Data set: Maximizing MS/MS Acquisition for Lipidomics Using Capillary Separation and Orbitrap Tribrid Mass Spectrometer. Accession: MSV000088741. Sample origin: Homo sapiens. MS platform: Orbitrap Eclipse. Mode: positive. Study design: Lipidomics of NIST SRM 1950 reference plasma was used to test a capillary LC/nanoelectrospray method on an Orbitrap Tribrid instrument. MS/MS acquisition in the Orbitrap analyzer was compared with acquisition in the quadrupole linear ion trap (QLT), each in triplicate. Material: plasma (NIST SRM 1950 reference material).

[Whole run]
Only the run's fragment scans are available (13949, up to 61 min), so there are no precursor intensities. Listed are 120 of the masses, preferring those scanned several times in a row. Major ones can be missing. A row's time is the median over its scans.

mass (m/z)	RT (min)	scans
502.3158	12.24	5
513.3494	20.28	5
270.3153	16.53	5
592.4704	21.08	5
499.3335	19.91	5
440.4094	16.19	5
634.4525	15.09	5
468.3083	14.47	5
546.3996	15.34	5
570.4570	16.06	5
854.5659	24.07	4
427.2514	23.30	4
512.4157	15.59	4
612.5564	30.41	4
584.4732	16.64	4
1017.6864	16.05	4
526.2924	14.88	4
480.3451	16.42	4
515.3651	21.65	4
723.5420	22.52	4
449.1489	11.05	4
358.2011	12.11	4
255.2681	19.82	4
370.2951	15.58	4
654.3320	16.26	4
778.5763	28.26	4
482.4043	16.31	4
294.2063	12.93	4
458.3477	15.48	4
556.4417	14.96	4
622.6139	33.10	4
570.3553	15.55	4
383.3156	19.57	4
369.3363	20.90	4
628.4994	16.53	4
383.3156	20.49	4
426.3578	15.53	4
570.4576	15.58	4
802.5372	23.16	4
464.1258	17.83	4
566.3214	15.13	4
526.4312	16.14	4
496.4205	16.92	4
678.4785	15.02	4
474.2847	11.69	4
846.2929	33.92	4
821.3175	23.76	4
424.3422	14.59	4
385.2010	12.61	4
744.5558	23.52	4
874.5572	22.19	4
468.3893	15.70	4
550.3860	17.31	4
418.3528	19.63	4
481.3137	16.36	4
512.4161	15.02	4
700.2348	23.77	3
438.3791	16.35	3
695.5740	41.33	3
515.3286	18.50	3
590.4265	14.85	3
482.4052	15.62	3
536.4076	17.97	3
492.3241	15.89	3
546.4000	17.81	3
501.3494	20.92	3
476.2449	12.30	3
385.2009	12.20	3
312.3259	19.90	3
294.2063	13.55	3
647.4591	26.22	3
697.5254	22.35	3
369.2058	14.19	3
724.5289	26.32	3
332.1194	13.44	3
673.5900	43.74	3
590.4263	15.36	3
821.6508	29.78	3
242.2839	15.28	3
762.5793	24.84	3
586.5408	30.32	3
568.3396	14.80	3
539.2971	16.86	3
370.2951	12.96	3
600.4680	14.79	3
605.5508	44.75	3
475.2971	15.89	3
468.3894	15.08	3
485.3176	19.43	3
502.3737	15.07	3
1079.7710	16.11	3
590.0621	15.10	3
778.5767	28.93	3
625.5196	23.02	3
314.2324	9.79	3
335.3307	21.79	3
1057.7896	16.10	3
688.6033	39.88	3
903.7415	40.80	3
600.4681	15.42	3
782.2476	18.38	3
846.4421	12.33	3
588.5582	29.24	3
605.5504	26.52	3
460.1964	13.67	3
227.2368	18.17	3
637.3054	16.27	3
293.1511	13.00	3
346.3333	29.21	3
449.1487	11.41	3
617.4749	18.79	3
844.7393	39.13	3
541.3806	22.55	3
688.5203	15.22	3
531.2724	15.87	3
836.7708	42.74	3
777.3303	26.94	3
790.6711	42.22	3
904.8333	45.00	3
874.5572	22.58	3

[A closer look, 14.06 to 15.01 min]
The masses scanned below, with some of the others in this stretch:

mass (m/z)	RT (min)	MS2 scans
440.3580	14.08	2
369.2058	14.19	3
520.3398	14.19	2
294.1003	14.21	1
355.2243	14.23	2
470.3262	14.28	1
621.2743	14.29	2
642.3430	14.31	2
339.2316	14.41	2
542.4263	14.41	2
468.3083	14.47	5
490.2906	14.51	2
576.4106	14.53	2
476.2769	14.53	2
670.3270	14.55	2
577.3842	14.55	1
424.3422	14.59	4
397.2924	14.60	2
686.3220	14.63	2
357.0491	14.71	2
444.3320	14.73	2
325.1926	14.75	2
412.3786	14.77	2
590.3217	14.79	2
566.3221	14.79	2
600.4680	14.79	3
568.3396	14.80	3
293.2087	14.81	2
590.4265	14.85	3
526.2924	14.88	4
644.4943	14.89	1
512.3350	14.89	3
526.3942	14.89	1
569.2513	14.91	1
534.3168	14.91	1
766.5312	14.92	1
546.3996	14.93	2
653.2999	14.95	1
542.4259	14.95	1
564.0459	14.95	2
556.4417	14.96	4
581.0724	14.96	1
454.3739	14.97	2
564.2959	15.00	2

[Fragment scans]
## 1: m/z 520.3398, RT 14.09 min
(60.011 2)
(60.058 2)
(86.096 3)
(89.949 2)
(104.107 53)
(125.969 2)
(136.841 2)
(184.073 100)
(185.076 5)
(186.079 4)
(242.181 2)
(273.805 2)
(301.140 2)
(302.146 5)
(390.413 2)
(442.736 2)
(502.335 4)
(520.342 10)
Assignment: Lipid: LPC 18:2 (C26H50NO7P, [M+H]+).
Assigned peaks:
- 520.342 precursor
- 184.073 C5H15NO4P+
- 104.107 C5H14NO+

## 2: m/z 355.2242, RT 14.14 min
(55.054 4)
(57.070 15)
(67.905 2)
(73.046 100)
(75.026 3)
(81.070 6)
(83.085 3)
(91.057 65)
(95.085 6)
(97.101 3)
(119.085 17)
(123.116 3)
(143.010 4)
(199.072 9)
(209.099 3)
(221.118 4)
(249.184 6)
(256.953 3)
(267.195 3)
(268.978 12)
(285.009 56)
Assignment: Best ion formula, uncertain: C16H36O6P+. This spectrum alone may not be enough to confirm it. Much of the strong signal is not assigned to this ion.

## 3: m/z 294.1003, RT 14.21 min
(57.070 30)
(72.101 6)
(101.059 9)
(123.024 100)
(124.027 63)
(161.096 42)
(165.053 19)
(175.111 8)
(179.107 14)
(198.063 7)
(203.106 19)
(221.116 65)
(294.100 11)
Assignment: Fragments with one fitting formula: 101.059 C5H9O2+, 57.070 C4H9+.

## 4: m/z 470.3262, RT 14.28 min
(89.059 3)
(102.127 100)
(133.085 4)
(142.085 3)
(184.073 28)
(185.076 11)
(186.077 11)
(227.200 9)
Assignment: Tentative formulas, best first: C29H44NO4+ 0.80. The first would be C29H43NO4 as [M+H]+. If C29H44NO4+: assigned ions: 227.200 C14H27O2+, 102.127 C6H16N+.

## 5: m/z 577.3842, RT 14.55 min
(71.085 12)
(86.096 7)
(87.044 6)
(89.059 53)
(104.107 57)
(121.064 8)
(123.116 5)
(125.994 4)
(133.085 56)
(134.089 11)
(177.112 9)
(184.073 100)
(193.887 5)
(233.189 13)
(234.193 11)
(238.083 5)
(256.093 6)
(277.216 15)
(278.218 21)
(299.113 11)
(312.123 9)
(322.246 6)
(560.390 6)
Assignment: Tentative formulas, best first: C32H53N2O7+ 0.42. Fragments with one fitting formula: 133.085 C6H13O3+, 121.064 C8H9O+, 104.107 C5H14NO+, 89.059 C4H9O2+, 87.044 C4H7O2+, 86.096 C5H12N+, 71.085 C5H11+. Possible markers: 133.085 (polyethylene glycol unit), 104.107 (choline), 89.059 (polyethylene glycol unit).

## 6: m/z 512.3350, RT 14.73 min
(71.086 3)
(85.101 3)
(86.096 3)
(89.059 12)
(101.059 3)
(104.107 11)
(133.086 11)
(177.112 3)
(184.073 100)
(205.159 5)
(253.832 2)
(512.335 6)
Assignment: A weak lead: LPC 16:0;O, C24H50NO8P, [M+H]+. Confidence 0.94.
Assigned peaks:
- 512.335 precursor
- 205.159 C14H21O+
- 184.073 C5H15NO4P+
- 133.086 C6H13O3+
- 104.107 C5H14NO+
- 89.059 C4H9O2+

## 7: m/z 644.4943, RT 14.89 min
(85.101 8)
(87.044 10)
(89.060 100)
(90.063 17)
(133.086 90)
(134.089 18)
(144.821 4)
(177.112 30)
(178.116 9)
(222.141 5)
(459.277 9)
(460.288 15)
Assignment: C32H70NO11+; most likely C32H66O11 as [M+NH4]+. No structure assigned. Confidence 0.86. Likely class: Organooxygen compounds.
Assigned peaks:
- 177.112 C8H17O4+
- 133.086 C6H13O3+
- 89.060 C4H9O2+
- 87.044 C4H7O2+
- 85.101 C6H13+
Structure candidates for C32H66O11 [M+NH4]+, most likely first:
- CCCCCCCCCCCCOCCOCCOCCOCCOCCOCCOCCOCCOCCOCCO 0.37
- CC(C)CC(C)CC(CC(C)C)OCCOCCOCCOCCOCCOCCOCCOCCOCCOCCO 0.06
- CCCCCCCCCCC(C)OCCOCCOCCOCCOCCOCCOCCOCCOCCOCCO (in silico) 0.04
- not listed 0.53

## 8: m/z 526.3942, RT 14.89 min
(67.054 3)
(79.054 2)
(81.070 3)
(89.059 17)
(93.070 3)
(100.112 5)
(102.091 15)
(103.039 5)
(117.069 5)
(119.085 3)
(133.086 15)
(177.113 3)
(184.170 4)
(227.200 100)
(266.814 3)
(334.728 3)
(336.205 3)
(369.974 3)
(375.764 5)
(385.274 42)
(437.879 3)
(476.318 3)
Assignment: Best ion formula, uncertain: C26H56NO9+. This spectrum alone may not be enough to confirm it. Confidence 0.63.
Assigned peaks:
- 227.200 C14H27O2+
- 184.170 C11H22NO+
- 133.086 C6H13O3+
- 117.069 C9H9+
- 103.039 C4H7O3+
- 89.059 C4H9O2+
Structure candidates for C26H52O9 [M+NH4]+, most likely first:
- CCCCCCCCCCCCOCCOCCOCCOCCOCCOCCOCC(=O)O 0.09
- CCCCCCCCOCCOCCOCCOCCOCCOCCOCC(=O)OC(C)(C)C 0.03
- not listed 0.88

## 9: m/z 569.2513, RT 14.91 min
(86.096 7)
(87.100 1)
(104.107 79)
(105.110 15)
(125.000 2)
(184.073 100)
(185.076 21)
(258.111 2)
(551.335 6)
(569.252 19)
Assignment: Fragments with one fitting formula: 104.107 C5H14NO+, 86.096 C5H12N+. Possible markers: 104.107 (choline).

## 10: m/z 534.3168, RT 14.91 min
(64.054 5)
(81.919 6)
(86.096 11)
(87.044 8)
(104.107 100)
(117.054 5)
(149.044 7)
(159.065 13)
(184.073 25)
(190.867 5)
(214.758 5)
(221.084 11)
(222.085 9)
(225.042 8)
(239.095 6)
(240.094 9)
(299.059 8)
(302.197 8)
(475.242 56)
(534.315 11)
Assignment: Appears at about the same time as scan 6, and together they fit one molecule, C24H50NO8P, as [M+H]+ there and [M+Na]+ here. A weak lead: LPC 16:0;O, C24H50NO8P, [M+Na]+. Confidence 0.90.
Assigned peaks:
- 534.315 precursor
- 475.242 C21H41NaO8P+ (C3H9N lost)
- 222.085 C6H18NNaO4P+
- 159.065 C7H11O4+
- 149.044 C5H9O5+
- 117.054 C5H9O3+
- 104.107 C5H14NO+
- 87.044 C4H7O2+
- 86.096 C5H12N+

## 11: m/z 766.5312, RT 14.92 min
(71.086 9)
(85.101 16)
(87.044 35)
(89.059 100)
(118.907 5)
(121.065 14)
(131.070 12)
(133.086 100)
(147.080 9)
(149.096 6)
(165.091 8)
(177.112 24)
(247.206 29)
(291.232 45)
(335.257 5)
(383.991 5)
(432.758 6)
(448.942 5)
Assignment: Tentatively CCCCCCCCCc1ccc(OCCOCCOCCOCCOCCOCCOCCOCCOCCOCCOCCOCCO)cc1 or a related isomer (C39H72O13, [M+NH4]+). Confidence 0.52.
Assigned peaks:
- 335.257 C21H35O3+
- 291.232 C19H31O2+
- 247.206 C17H27O+
- 177.112 C8H17O4+
- 165.091 C10H13O2+
- 149.096 C10H13O+
- 147.080 C10H11O+
- 133.086 C6H13O3+
- 131.070 C6H11O3+
- 121.065 C8H9O+
- 89.059 C4H9O2+
- 87.044 C4H7O2+
- 85.101 C6H13+
- 71.086 C5H11+
Structure candidates for C39H72O13 [M+NH4]+, most likely first:
- CCCCCCCCCc1ccc(OCCOCCOCCOCCOCCOCCOCCOCCOCCOCCOCCOCCO)cc1 0.33
- CCCCCCC(C)(C)c1ccc(OCCOCCOCCOCCOCCOCCOCCOCCOCCOCCOCCOCCO)cc1 0.04
- not listed 0.63

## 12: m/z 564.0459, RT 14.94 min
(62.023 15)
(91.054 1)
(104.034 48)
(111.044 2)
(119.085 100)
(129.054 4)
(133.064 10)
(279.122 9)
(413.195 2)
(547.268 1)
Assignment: Tentative formulas, best first: C23H20NO12P2+ 0.12. Fragments with one fitting formula: 119.085 C9H11+, 104.034 C3H6NO3+.

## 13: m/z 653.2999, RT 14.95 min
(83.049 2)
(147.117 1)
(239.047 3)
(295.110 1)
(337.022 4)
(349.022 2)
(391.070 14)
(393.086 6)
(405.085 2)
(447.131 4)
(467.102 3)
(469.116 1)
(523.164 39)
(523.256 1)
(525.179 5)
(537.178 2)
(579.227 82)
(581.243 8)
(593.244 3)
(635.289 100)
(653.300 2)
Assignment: Tentative formulas, best first: C34H45N4O7S+ 0.18. Mass differences fit H2O to 635.289.

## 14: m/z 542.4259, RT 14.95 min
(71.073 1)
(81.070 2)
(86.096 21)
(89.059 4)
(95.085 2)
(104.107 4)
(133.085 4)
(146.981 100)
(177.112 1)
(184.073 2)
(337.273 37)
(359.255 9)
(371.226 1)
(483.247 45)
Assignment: Best ion formula, uncertain: C27H60NO9+. This spectrum alone may not be enough to confirm it.

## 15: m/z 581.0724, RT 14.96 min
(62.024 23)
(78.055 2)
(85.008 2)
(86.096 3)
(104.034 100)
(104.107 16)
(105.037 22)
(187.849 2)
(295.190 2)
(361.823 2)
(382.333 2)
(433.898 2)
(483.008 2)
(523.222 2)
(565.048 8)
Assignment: Fragments with one fitting formula: 104.107 C5H14NO+, 104.034 C3H6NO3+. Possible markers: 104.107 (choline).

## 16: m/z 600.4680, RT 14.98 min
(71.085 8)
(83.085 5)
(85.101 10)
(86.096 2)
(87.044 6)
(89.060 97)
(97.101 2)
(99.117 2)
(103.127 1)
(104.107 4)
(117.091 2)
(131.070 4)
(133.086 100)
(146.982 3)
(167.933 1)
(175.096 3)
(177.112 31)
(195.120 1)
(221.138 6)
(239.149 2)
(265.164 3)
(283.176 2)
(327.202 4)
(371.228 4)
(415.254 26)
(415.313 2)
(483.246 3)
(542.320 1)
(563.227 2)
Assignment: Likely Polidocanol, CCCCCCCCCCCCOCCOCCOCCOCCOCCOCCOCCOCCOCCO or a close isomer (C30H62O10, [M+NH4]+). Confidence 0.71. Likely class: Organooxygen compounds.
Assigned peaks:
- 221.138 C10H21O5+
- 177.112 C8H17O4+
- 133.086 C6H13O3+
- 89.060 C4H9O2+
- 87.044 C4H7O2+
- 85.101 C6H13+
- 83.085 C6H11+
- 71.085 C5H11+

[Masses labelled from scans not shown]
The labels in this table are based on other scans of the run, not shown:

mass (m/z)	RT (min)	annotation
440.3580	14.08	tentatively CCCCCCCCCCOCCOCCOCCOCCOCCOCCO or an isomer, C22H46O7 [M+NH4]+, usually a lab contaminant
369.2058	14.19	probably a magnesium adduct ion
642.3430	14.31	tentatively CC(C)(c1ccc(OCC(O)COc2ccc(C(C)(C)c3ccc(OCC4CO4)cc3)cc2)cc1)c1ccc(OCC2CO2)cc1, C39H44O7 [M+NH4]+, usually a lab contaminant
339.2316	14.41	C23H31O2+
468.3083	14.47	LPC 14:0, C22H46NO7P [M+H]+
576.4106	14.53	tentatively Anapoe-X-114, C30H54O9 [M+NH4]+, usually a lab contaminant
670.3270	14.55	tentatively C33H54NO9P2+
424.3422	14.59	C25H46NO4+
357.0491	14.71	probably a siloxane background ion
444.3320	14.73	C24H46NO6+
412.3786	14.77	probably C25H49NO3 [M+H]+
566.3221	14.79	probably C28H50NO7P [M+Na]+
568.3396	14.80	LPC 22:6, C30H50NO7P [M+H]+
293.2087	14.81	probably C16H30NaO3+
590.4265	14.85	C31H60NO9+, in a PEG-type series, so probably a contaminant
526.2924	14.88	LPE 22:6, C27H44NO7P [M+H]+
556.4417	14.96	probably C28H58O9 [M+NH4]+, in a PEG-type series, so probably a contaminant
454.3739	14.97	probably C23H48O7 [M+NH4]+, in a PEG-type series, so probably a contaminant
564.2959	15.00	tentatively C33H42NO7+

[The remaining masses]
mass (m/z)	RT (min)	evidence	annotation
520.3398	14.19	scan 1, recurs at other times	LPC 18:2, C26H50NO7P [M+H]+ (perhaps background, or a peak's tail)
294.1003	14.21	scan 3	not assigned
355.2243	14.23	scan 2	tentatively C16H36O6P+ (the spectrum may be mixed)
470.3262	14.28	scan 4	not assigned
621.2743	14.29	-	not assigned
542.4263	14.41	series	probably an ethoxylated polymer, one of a series with steps of C2H4O
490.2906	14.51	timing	probably [M+Na]+ of the molecule that gives 468.3083 (LPC 14:0)
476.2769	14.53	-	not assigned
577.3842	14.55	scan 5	not assigned
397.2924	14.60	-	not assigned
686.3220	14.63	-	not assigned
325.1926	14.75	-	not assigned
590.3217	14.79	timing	probably [M+Na]+ of the molecule that gives 568.3396 (LPC 22:6)
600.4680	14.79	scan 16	likely Polidocanol or an isomer, C30H62O10 [M+NH4]+, usually a lab contaminant
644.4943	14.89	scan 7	probably C32H66O11 [M+NH4]+, in a PEG-type series, so probably a contaminant
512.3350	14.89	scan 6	tentatively LPC 16:0;O, C24H50NO8P [M+H]+
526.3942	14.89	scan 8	tentatively C26H56NO9+
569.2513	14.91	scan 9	not assigned
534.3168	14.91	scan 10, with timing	probably [M+Na]+ of the molecule that gives 512.3350 (tentatively LPC 16:0;O)
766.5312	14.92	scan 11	tentatively CCCCCCCCCc1ccc(OCCOCCOCCOCCOCCOCCOCCOCCOCCOCCOCCOCCO)cc1 or an isomer, C39H72O13 [M+NH4]+, usually a lab contaminant
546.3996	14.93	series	probably an ethoxylated polymer, one of a series with steps of C2H4O
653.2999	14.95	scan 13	not assigned
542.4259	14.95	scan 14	tentatively C27H60NO9+
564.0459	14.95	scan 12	not assigned
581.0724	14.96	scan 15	not assigned

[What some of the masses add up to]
- At 14.47 min, 2 masses probably come from one molecule, LPC 14:0 (C22H46NO7P): 468.3083 [M+H]+ and 490.2906 [M+Na]+.
- At 14.80 min, 2 masses probably come from one molecule, LPC 22:6 (C30H50NO7P): 568.3396 [M+H]+ and 590.3217 [M+Na]+.
- At 14.89 min, 2 masses probably come from one molecule, tentatively LPC 16:0;O (C24H50NO8P): 512.3350 [M+H]+ and 534.3168 [M+Na]+.